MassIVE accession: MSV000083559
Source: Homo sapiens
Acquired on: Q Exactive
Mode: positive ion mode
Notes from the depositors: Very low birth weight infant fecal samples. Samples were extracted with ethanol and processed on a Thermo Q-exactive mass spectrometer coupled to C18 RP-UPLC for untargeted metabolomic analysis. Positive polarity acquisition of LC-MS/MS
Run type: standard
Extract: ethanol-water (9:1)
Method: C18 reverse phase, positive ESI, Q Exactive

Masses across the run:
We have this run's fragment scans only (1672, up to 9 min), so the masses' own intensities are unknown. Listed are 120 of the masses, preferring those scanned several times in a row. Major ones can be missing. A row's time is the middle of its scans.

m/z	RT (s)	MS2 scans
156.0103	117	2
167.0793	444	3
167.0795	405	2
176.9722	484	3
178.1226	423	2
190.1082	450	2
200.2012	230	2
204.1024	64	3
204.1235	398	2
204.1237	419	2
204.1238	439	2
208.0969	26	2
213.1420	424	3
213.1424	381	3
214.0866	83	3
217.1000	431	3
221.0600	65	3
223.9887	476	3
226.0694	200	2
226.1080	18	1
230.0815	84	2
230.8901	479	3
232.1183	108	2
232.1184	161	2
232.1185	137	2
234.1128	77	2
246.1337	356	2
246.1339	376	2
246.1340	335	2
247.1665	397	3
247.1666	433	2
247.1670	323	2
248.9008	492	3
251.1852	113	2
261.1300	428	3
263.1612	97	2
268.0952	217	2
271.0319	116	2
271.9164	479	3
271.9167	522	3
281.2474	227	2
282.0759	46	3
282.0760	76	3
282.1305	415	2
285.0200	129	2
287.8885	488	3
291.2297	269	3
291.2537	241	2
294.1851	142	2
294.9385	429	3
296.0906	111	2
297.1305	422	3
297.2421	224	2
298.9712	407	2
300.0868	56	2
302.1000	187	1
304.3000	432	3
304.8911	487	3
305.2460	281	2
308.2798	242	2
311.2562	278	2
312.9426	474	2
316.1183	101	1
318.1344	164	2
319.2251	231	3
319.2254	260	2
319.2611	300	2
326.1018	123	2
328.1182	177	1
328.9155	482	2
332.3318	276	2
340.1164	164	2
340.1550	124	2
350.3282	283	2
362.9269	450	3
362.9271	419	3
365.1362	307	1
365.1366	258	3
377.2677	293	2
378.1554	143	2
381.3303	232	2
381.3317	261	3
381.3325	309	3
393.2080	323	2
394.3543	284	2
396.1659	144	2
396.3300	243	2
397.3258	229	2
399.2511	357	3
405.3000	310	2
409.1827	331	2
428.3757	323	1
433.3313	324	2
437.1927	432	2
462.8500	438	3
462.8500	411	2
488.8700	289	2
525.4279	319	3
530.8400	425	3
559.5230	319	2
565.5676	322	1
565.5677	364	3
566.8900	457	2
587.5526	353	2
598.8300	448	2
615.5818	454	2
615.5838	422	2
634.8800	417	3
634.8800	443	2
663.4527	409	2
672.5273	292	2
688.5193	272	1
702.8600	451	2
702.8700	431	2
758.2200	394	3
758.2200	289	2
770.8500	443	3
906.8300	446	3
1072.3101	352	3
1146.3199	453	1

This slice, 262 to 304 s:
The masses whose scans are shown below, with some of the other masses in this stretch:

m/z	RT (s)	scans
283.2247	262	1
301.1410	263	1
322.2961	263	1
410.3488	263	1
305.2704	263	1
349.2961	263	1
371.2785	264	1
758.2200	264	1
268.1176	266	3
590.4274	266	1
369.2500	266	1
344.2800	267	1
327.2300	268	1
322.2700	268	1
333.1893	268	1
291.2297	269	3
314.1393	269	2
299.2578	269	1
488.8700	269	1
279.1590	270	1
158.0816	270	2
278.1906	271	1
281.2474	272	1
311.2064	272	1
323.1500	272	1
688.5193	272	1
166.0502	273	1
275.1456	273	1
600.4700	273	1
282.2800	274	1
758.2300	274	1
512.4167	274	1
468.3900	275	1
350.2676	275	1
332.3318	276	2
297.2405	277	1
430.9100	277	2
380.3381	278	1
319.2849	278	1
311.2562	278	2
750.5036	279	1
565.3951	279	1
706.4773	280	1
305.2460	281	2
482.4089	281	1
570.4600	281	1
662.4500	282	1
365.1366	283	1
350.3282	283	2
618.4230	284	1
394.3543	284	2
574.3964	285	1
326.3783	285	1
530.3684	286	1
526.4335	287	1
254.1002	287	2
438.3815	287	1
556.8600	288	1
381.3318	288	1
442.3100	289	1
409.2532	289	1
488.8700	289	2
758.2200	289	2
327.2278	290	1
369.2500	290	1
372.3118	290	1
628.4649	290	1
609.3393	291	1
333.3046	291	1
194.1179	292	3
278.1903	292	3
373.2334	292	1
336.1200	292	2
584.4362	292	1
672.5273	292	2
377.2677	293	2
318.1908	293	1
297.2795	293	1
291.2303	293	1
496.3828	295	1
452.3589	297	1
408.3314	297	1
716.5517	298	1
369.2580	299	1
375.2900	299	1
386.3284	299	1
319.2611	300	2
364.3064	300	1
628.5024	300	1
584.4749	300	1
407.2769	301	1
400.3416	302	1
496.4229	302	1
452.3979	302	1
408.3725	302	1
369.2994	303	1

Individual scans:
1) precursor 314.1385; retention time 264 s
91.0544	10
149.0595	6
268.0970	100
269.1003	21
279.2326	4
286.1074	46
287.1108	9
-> Likely Coumarin 314, CCOC(=O)c1cc2cc3c4c(c2oc1=O)CCCN4CCC3 or a close isomer (C18H19NO4, [M+H]+). Likely class: Coumarins and derivatives.
Possible structures for C18H19NO4 [M+H]+ (probability):
  Coumarin 314, CCOC(=O)c1cc2cc3c4c(c2oc1=O)CCCN4CCC3 0.44
  none of these 0.56
Peak assignments:
  91.0544 C7H7+
  149.0595 C9H9O2+
  268.0970 C16H14NO3+ loss of C2H6O
  286.1074 C16H16NO4+ loss of C2H4

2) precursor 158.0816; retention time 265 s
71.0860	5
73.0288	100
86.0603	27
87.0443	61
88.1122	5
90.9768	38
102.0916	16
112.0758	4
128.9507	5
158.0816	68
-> Best ion formula, uncertain: C7H12NO3+.
Peak assignments:
  71.0860 C5H11+ loss of C2HNO3
  73.0288 C3H5O2+ loss of C4H7NO
  86.0603 C4H8NO+ loss of C3H4O2
  87.0443 C4H7O2+ loss of C3H5NO
  102.0916 C5H12NO+ loss of C2O2
  112.0758 C6H10NO+ loss of CH2O2
  158.0816 C7H12NO3+ precursor

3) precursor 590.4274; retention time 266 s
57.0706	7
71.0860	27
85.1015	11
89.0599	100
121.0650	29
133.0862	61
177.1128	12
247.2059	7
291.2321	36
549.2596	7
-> Tentatively CCCCCCCCCc1ccc(OCCOCCOCCOCCOCCOCCOCCOCCO)cc1 or a related isomer (C31H56O9, [M+NH4]+).
Possible structures for C31H56O9 [M+NH4]+ (probability):
  CCCCCCCCCc1ccc(OCCOCCOCCOCCOCCOCCOCCOCCO)cc1 0.42
  CCCCCCC(C)(C)c1ccc(OCCOCCOCCOCCOCCOCCOCCOCCO)cc1 0.07
  CCC(C)CCC(CC)c1ccc(OCCOCCOCCOCCOCCOCCOCCOCCO)cc1 0.03
  none of these 0.48
Peak assignments:
  57.0706 C4H9+
  71.0860 C5H11+
  85.1015 C6H13+
  121.0650 C8H9O+
  247.2059 C17H27O+
  291.2321 C19H31O2+

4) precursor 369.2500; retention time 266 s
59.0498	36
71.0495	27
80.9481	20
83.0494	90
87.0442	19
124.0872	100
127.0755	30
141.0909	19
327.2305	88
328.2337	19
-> Small ions: 87.0442 C4H7O2+, 71.0495 C4H7O+, 59.0498 C3H7O+. No formula scored well. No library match.

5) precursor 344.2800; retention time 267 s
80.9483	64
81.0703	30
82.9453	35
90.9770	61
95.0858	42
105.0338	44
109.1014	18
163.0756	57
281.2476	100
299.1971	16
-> Best ion formula, uncertain: C19H38NO4+.
Peak assignments:
  81.0703 C6H9+
  95.0858 C7H11+
  105.0338 C7H5O+
  109.1014 C8H13+
  163.0756 C10H11O2+
  281.2476 C18H33O2+ loss of CH5NO2

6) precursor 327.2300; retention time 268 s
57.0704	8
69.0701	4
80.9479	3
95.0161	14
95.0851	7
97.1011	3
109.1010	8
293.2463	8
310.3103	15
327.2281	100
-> Small ions: 109.1010 C8H13+, 97.1011 C7H13+, 95.0851 C7H11+, 69.0701 C5H9+, 57.0704 C4H9+. No formula scored well. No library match.

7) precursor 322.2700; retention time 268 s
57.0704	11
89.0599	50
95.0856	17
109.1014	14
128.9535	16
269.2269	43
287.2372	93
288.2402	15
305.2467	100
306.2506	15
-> Small ions: 109.1014 C8H13+, 95.0856 C7H11+, 89.0599 C4H9O2+, 57.0704 C4H9+. Often a marker: 89.0599 (polyethylene glycol unit); isomers are possible. No formula scored well. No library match.

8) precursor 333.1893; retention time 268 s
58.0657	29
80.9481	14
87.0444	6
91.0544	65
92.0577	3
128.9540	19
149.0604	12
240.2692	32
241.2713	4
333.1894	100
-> Small ions: 91.0544 C7H7+, 87.0444 C4H7O2+, 58.0657 C3H8N+. Often a marker: 91.0544 (benzyl or tropylium); isomers are possible. No formula scored well. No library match.

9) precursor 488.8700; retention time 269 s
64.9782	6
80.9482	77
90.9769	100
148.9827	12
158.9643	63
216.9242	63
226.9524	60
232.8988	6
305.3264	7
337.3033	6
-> Reads as inorganic or metal-containing ion.

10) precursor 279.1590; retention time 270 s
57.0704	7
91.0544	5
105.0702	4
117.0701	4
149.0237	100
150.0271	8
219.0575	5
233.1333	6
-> Tentatively Dibutyl phthalate, CCCCOC(=O)c1ccccc1C(=O)OCCCC or a related isomer (C16H22O4, [M+H]+). Likely class: Benzene and substituted derivatives.
Peak assignments:
  57.0704 C4H9+
  91.0544 C7H7+
  105.0702 C8H9+
  117.0701 C9H9+
  149.0237 C8H5O3+

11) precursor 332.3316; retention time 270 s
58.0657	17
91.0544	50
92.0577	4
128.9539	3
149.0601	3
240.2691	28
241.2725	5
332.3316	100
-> Tentatively Benzyl-dimethyl-tetradecylammonium, CCCCCCCCCCCCCC[N+](C)(C)Cc1ccccc1 or a related isomer (C23H42N, [M]+).
Peak assignments:
  58.0657 C3H8N+
  91.0544 C7H7+
  240.2691 C16H34N+ loss of C7H8
  332.3316 C23H42N+ precursor

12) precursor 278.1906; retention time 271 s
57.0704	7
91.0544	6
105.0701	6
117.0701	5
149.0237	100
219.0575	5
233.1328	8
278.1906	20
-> Ion formula C20H24N+; adduct and structure open. Some main peaks are unassigned, so the spectrum may be mixed.

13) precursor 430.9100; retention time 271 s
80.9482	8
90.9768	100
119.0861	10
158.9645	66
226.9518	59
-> Reads as salt cluster ion.

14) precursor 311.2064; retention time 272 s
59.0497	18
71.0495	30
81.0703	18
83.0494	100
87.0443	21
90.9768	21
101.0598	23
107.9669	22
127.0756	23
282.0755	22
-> Small ions: 87.0443 C4H7O2+, 81.0703 C6H9+, 71.0495 C4H7O+, 59.0497 C3H7O+. Tentative formulas, best first: C14H31O7+ 0.16. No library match.

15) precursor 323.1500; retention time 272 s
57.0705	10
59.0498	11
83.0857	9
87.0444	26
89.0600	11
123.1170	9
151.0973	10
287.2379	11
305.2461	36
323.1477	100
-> Best ion formula, uncertain: C17H23O6+. Possibly formed in the source.
Peak assignments:
  57.0705 C4H9+
  59.0498 C3H7O+
  83.0857 C6H11+
  87.0444 C4H7O2+
  89.0600 C4H9O2+
  123.1170 C9H15+
  151.0973 C6H15O4+
  323.1477 C17H23O6+ precursor

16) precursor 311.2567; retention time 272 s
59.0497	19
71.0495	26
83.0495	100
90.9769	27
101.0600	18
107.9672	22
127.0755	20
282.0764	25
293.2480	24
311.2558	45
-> Best ion formula, uncertain: C19H35O3+. This scan alone may not settle the call.
Peak assignments:
  59.0497 C3H7O+
  71.0495 C4H7O+
  83.0495 C5H7O+
  101.0600 C5H9O2+
  127.0755 C7H11O2+
  293.2480 C19H33O2+ loss of H2O
  311.2558 C19H35O3+ precursor

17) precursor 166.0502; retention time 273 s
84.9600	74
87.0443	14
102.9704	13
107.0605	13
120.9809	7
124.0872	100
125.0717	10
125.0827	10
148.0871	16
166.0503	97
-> Best ion formula, uncertain: C8H8NO3+. This spectrum alone may not be enough to confirm it. Some main peaks are unassigned, so the spectrum may be mixed.

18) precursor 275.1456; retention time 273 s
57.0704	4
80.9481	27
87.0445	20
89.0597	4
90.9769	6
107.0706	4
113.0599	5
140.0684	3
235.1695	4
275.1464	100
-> Small ions: 107.0706 C4H11O3+, 89.0597 C4H9O2+, 57.0704 C4H9+. No formula scored well. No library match.

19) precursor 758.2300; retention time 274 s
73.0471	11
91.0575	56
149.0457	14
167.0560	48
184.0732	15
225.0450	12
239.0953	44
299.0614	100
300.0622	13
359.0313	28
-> Reads as siloxane background ion.

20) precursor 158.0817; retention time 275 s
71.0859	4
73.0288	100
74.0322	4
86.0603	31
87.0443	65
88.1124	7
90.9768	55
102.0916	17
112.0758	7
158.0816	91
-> Best ion formula, uncertain: C7H12NO3+.
Peak assignments:
  71.0859 C5H11+ loss of C2HNO3
  73.0288 C3H5O2+ loss of C4H7NO
  86.0603 C4H8NO+ loss of C3H4O2
  87.0443 C4H7O2+ loss of C3H5NO
  102.0916 C5H12NO+ loss of C2O2
  112.0758 C6H10NO+ loss of CH2O2
  158.0816 C7H12NO3+ precursor

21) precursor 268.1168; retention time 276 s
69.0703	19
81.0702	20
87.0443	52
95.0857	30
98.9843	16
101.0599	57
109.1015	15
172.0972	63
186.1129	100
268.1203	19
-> Small ions: 109.1015 C8H13+, 95.0857 C7H11+, 87.0443 C4H7O2+, 81.0702 C6H9+, 69.0703 C5H9+. Tentative formulas, best first: C13H18NO5+ 0.13. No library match.

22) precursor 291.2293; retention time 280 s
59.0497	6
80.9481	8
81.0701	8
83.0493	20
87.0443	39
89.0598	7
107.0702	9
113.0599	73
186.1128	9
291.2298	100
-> Small ions: 107.0702 C4H11O3+, 89.0598 C4H9O2+, 87.0443 C4H7O2+, 81.0701 C6H9+, 59.0497 C3H7O+. No formula scored well. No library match.

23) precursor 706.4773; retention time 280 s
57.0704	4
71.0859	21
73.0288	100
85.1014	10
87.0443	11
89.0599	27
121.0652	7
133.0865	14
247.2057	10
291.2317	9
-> Likely formula C36H64O12 ([M+NH4]+, ion C36H68NO12+).
Possible structures for C36H64O12 [M+NH4]+ (probability):
  CCCCCCCCCc1ccc(OCCOCCOCCOCCOCCOCCOCCOCCOCCOCCOC=O)cc1 (in silico) 0.15
  CCCCCCCCCc1ccc(OCCOCCOCCOCCOCCOCCOCCOCCOCCOCC(=O)OC)cc1 0.08
  CCCCCCCCCc1ccc(OCCOCCOCCOCCOCCOCCOCCOCCOCCOCCC(=O)O)cc1 0.07
  none of these 0.70
Peak assignments:
  57.0704 C4H9+
  71.0859 C5H11+
  73.0288 C3H5O2+
  85.1014 C6H13+
  87.0443 C4H7O2+
  89.0599 C4H9O2+
  121.0652 C8H9O+
  133.0865 C6H13O3+
  247.2057 C17H27O+
  291.2317 C19H31O2+

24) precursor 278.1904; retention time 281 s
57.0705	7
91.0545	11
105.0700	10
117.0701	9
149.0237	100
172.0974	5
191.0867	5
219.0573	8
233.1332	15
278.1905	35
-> Ion formula C20H24N+; adduct and structure open. Some main peaks are unassigned, so the spectrum may be mixed.

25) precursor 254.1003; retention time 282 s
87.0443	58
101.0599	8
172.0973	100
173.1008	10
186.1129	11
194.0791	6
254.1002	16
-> [M+Na]+ of C10H17NO5; best candidate, uncertain: 2-[acetyl(2-acetyloxyethyl)amino]ethyl acetate, CC(=O)OCCN(CCOC(C)=O)C(C)=O. Likely class: Carboxylic acids and derivatives.
Possible structures for C10H17NO5 [M+Na]+ (probability):
  2-[acetyl(2-acetyloxyethyl)amino]ethyl acetate, CC(=O)OCCN(CCOC(C)=O)C(C)=O 0.65
  none of these 0.35
Peak assignments:
  87.0443 C4H7O2+
  101.0599 C5H9O2+
  172.0973 C8H14NO3+ loss of C2H3NaO2
  186.1129 C9H16NO3+ loss of CHNaO2
  194.0791 C8H13NNaO3+ loss of C2H4O2
  254.1002 C10H17NNaO5+ precursor

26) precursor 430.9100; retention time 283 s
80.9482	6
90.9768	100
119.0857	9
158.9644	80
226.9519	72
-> Reads as salt cluster ion.

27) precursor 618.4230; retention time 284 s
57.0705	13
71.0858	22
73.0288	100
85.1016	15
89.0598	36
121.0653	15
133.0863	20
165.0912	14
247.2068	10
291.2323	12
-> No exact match. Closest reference: Nonoxynol-9, CCCCCCCCCc1ccc(OCCOCCOCCOCCOCCOCCOCCOCCOCCO)cc1 ([M+NH4]+ 634.4525), shifted by -16.0313 (-CH4). Ion C32H60NO10+, neutral C32H56O10. The link is tentative.
Peak assignments:
  57.0705 C4H9+
  71.0858 C5H11+
  73.0288 C3H5O2+
  85.1016 C6H13+
  89.0598 C4H9O2+
  121.0653 C8H9O+
  133.0863 C6H13O3+
  165.0912 C10H13O2+
  247.2068 C17H27O+
  291.2323 C19H31O2+

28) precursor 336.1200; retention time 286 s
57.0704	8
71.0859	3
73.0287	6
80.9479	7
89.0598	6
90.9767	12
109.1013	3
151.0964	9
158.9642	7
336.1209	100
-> Best ion formula, uncertain: C18H19NNaO4+.
Peak assignments:
  57.0704 C4H9+
  71.0859 C5H11+
  73.0287 C3H5O2+
  109.1013 C8H13+
  336.1209 C18H19NNaO4+ precursor

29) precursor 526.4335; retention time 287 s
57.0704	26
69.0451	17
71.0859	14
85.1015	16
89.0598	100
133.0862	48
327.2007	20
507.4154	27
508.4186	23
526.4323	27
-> Ion formula C27H60NO8+; adduct and structure open. Likely class: Organooxygen compounds.
Peak assignments:
  57.0704 C4H9+
  71.0859 C5H11+
  85.1015 C6H13+
  327.2007 C14H31O8+
  508.4186 C27H58NO7+ loss of H2O
  526.4323 C27H60NO8+ precursor

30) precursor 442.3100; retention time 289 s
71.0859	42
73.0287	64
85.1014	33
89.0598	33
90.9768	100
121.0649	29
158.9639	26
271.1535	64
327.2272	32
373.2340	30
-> Small ions: 89.0598 C4H9O2+, 85.1014 C6H13+, 73.0287 C3H5O2+, 71.0859 C5H11+. Often a marker: 89.0598 (polyethylene glycol unit); isomers are possible. No formula scored well. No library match.

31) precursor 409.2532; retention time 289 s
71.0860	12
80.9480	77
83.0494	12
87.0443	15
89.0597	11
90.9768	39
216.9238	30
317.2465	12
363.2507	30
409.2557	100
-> Small ions: 89.0597 C4H9O2+, 87.0443 C4H7O2+, 71.0860 C5H11+. No formula scored well. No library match.

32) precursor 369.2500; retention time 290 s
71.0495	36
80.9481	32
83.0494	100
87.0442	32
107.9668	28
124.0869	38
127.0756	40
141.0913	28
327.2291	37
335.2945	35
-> Small ions: 87.0442 C4H7O2+, 71.0495 C4H7O+. Tentative formulas, best first: C18H33N4O4+ 0.11. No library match.

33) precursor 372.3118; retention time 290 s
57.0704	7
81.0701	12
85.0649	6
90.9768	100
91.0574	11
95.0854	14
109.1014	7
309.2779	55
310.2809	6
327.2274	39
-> Best ion formula, uncertain: C21H42NO4+. Some main peaks are unassigned, so the spectrum may be mixed.

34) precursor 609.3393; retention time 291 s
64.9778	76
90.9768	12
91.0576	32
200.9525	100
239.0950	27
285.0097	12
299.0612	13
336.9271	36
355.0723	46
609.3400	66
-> Ion formula C34H50NaO8+; adduct and structure open. Another ion of the same compound would help confirm this. Some main peaks are unassigned, so the spectrum may be mixed.

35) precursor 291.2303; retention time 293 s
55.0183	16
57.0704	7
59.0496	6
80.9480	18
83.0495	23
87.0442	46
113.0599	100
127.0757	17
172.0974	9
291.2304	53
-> Ion formula C17H32NaO2+; adduct and structure open. Likely class: Fatty Acyls. Another ion of the same compound would help confirm this.
Peak assignments:
  55.0183 C3H3O+
  57.0704 C4H9+
  59.0496 C3H7O+
  83.0495 C5H7O+
  87.0442 C4H7O2+
  113.0599 C6H9O2+
  127.0757 C7H11O2+
  291.2304 C17H32NaO2+ precursor

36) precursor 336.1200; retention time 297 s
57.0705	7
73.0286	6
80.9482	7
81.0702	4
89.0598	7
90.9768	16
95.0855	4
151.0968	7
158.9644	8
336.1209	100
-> Best ion formula, uncertain: C18H19NNaO4+.

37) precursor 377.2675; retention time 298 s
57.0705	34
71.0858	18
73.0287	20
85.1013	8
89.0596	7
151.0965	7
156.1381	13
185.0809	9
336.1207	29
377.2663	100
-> Tentatively the lipid MG 18:2 (C21H38O4, [M+Na]+). Another ion of the same compound would help confirm this.
Peak assignments:
  57.0705 C4H9+
  71.0858 C5H11+
  73.0287 C3H5O2+
  85.1013 C6H13+
  151.0965 C6H15O4+
  185.0809 C9H13O4+
  377.2663 C21H38NaO4+ precursor

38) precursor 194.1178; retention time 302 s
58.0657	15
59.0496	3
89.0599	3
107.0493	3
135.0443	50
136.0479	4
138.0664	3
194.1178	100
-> Tentatively (4-carboxyphenyl)methyl-trimethylazanium, C[N+](C)(C)Cc1ccc(C(=O)O)cc1 or a related isomer (C11H16NO2, [M]+).
Possible structures for C11H16NO2 [M]+ (probability):
  (4-carboxyphenyl)methyl-trimethylazanium, C[N+](C)(C)Cc1ccc(C(=O)O)cc1 0.39
  (3-carboxyphenyl)methyl-trimethylazanium, C[N+](C)(C)Cc1cccc(C(=O)O)c1 0.06
  none of these 0.55
Peak assignments:
  58.0657 C3H8N+
  59.0496 C3H7O+
  107.0493 C7H7O+ loss of C4H9NO
  135.0443 C8H7O2+ loss of C3H9N
  194.1178 C11H16NO2+ precursor

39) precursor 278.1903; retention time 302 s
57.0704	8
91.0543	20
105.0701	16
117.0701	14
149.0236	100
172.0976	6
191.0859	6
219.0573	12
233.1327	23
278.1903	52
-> Ion formula C20H24N+; adduct and structure open.

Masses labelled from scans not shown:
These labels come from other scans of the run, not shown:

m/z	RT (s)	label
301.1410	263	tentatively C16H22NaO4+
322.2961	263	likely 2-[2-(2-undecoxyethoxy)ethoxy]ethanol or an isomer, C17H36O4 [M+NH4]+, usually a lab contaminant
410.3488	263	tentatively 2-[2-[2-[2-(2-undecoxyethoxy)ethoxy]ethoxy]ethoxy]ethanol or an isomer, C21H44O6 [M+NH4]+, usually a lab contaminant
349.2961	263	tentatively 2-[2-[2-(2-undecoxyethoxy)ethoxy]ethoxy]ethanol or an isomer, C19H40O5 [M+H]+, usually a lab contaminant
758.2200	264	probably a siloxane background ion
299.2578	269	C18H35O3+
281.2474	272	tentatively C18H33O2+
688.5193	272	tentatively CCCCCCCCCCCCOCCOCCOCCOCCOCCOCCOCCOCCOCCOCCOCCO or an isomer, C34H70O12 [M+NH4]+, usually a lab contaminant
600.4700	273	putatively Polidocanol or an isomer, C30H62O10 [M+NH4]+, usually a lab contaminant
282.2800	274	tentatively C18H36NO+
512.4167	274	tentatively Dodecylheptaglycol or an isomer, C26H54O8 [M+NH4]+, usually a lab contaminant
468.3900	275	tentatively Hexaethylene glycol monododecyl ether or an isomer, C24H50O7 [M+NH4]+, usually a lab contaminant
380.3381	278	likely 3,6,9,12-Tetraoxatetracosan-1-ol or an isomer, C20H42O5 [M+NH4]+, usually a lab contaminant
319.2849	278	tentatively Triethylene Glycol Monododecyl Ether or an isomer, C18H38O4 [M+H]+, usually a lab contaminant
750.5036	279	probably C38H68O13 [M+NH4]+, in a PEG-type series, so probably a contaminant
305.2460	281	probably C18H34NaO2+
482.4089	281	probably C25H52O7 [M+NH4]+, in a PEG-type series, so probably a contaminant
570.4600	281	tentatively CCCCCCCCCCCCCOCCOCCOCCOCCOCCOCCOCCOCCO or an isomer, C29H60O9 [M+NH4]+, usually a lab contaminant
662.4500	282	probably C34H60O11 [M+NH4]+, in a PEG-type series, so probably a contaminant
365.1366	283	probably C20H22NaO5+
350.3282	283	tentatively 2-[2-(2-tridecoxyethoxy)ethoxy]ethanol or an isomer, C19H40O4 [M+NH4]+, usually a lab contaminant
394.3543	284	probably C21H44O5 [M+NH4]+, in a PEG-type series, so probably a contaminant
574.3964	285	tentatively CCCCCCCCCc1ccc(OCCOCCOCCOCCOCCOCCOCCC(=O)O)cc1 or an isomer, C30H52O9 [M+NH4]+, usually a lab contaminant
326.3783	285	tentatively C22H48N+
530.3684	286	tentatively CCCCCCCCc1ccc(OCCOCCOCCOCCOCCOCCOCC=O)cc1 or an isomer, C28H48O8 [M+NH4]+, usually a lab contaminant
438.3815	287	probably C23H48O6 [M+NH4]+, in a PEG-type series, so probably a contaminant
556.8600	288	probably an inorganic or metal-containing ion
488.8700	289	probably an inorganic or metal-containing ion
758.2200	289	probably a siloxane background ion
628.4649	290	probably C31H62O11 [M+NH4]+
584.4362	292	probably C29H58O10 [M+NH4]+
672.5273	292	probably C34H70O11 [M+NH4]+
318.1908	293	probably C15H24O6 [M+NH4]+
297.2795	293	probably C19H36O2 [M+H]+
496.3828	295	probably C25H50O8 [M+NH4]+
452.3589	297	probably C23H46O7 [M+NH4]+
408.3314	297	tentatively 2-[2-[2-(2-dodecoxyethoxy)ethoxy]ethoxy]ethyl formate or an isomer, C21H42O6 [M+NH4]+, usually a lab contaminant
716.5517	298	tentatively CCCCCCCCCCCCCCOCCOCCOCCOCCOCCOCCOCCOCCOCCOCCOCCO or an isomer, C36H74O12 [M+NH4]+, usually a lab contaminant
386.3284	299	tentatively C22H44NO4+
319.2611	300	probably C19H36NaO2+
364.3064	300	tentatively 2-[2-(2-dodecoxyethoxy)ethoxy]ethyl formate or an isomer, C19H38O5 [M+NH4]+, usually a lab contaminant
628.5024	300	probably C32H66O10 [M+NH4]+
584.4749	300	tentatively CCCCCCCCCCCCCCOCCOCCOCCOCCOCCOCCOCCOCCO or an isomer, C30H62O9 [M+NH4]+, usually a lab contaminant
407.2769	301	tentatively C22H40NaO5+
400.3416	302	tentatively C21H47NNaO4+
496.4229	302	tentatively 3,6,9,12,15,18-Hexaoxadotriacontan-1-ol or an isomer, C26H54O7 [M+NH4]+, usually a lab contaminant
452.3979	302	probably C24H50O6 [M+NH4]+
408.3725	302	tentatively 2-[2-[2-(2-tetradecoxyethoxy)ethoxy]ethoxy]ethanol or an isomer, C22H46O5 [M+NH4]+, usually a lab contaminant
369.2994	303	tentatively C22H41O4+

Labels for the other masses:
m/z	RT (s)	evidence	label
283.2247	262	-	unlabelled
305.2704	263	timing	probably [M+H]+ of the molecule that gives 322.2961 (likely 2-[2-(2-undecoxyethoxy)ethoxy]ethanol or an isomer), usually a lab contaminant
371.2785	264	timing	probably [M+Na]+ of the molecule that gives 349.2961 (C19H40O5), usually a lab contaminant
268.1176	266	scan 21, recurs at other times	unlabelled (perhaps background, or a peak's tail)
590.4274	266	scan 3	tentatively CCCCCCCCCc1ccc(OCCOCCOCCOCCOCCOCCOCCOCCO)cc1 or an isomer, C31H56O9 [M+NH4]+, usually a lab contaminant
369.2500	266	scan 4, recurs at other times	unlabelled (perhaps background, or a peak's tail)
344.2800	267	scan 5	tentatively C19H38NO4+
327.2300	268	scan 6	unlabelled
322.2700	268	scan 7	unlabelled
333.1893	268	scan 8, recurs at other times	unlabelled (perhaps background, or a peak's tail)
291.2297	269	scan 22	unlabelled
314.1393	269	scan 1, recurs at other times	likely Coumarin 314 or an isomer, C18H19NO4 [M+H]+, usually a lab contaminant (perhaps background, or a peak's tail)
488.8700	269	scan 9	probably an inorganic or metal-containing ion
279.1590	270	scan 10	tentatively Dibutyl phthalate or an isomer, C16H22O4 [M+H]+, usually a lab contaminant
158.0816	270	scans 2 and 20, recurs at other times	tentatively C7H12NO3+ (perhaps background, or a peak's tail)
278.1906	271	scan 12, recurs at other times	probably C20H24N+ (the spectrum may be mixed) (perhaps background, or a peak's tail)
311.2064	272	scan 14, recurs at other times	unlabelled (perhaps background, or a peak's tail)
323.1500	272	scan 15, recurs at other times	tentatively C17H23O6+ (perhaps background, or a peak's tail)
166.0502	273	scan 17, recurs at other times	tentatively C8H8NO3+ (the spectrum may be mixed) (perhaps background, or a peak's tail)
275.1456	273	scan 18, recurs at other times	unlabelled (perhaps background, or a peak's tail)
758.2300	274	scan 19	probably a siloxane background ion
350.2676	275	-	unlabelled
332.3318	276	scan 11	tentatively Benzyl-dimethyl-tetradecylammonium or an isomer, C23H42N [M]+, usually a lab contaminant
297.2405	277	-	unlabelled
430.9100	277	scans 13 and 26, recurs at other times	probably a salt cluster ion (perhaps background, or a peak's tail)
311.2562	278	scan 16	tentatively C19H35O3+
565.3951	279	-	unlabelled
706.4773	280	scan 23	probably C36H64O12 [M+NH4]+, in a PEG-type series, so probably a contaminant
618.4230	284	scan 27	probably C32H56O10 [M+NH4]+, in a PEG-type series, so probably a contaminant
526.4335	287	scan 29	C27H60NO8+, in a PEG-type series, so probably a contaminant
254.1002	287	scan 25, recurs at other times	tentatively 2-[acetyl(2-acetyloxyethyl)amino]ethyl acetate, C10H17NO5 [M+Na]+, usually a lab contaminant (perhaps background, or a peak's tail)
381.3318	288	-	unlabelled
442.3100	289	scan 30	unlabelled
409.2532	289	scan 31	unlabelled
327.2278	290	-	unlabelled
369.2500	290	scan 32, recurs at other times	unlabelled (perhaps background, or a peak's tail)
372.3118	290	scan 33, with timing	probably [M+NH4]+ of the molecule that gives 377.2677 (tentatively MG 18:2)
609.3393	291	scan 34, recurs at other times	probably C34H50NaO8+ (the spectrum may be mixed) (perhaps background, or a peak's tail)
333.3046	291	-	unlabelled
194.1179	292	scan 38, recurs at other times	tentatively (4-carboxyphenyl)methyl-trimethylazanium or an isomer, C11H16NO2 [M]+, usually a lab contaminant (perhaps background, or a peak's tail)
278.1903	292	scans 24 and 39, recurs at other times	probably C20H24N+ (the spectrum may be mixed) (perhaps background, or a peak's tail)
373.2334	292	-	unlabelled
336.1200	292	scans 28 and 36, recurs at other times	tentatively C18H19NNaO4+ (perhaps background, or a peak's tail)
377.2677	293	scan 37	tentatively MG 18:2, C21H38O4 [M+Na]+
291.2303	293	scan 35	probably C17H32NaO2+
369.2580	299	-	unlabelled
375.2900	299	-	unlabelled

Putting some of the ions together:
- At 263 s, 2 masses probably come from one molecule, likely 2-[2-(2-undecoxyethoxy)ethoxy]ethanol or an isomer (C17H36O4), usually a lab contaminant: 322.2961 [M+NH4]+ and 305.2704 [M+H]+.
- At 263 s, 2 masses probably come from one molecule, tentatively 2-[2-[2-(2-undecoxyethoxy)ethoxy]ethoxy]ethanol or an isomer (C19H40O5), usually a lab contaminant: 349.2961 [M+H]+ and 371.2785 [M+Na]+.
- At 293 s, 2 masses probably come from one molecule, tentatively MG 18:2 (C21H38O4): 377.2677 [M+Na]+ and 372.3118 [M+NH4]+.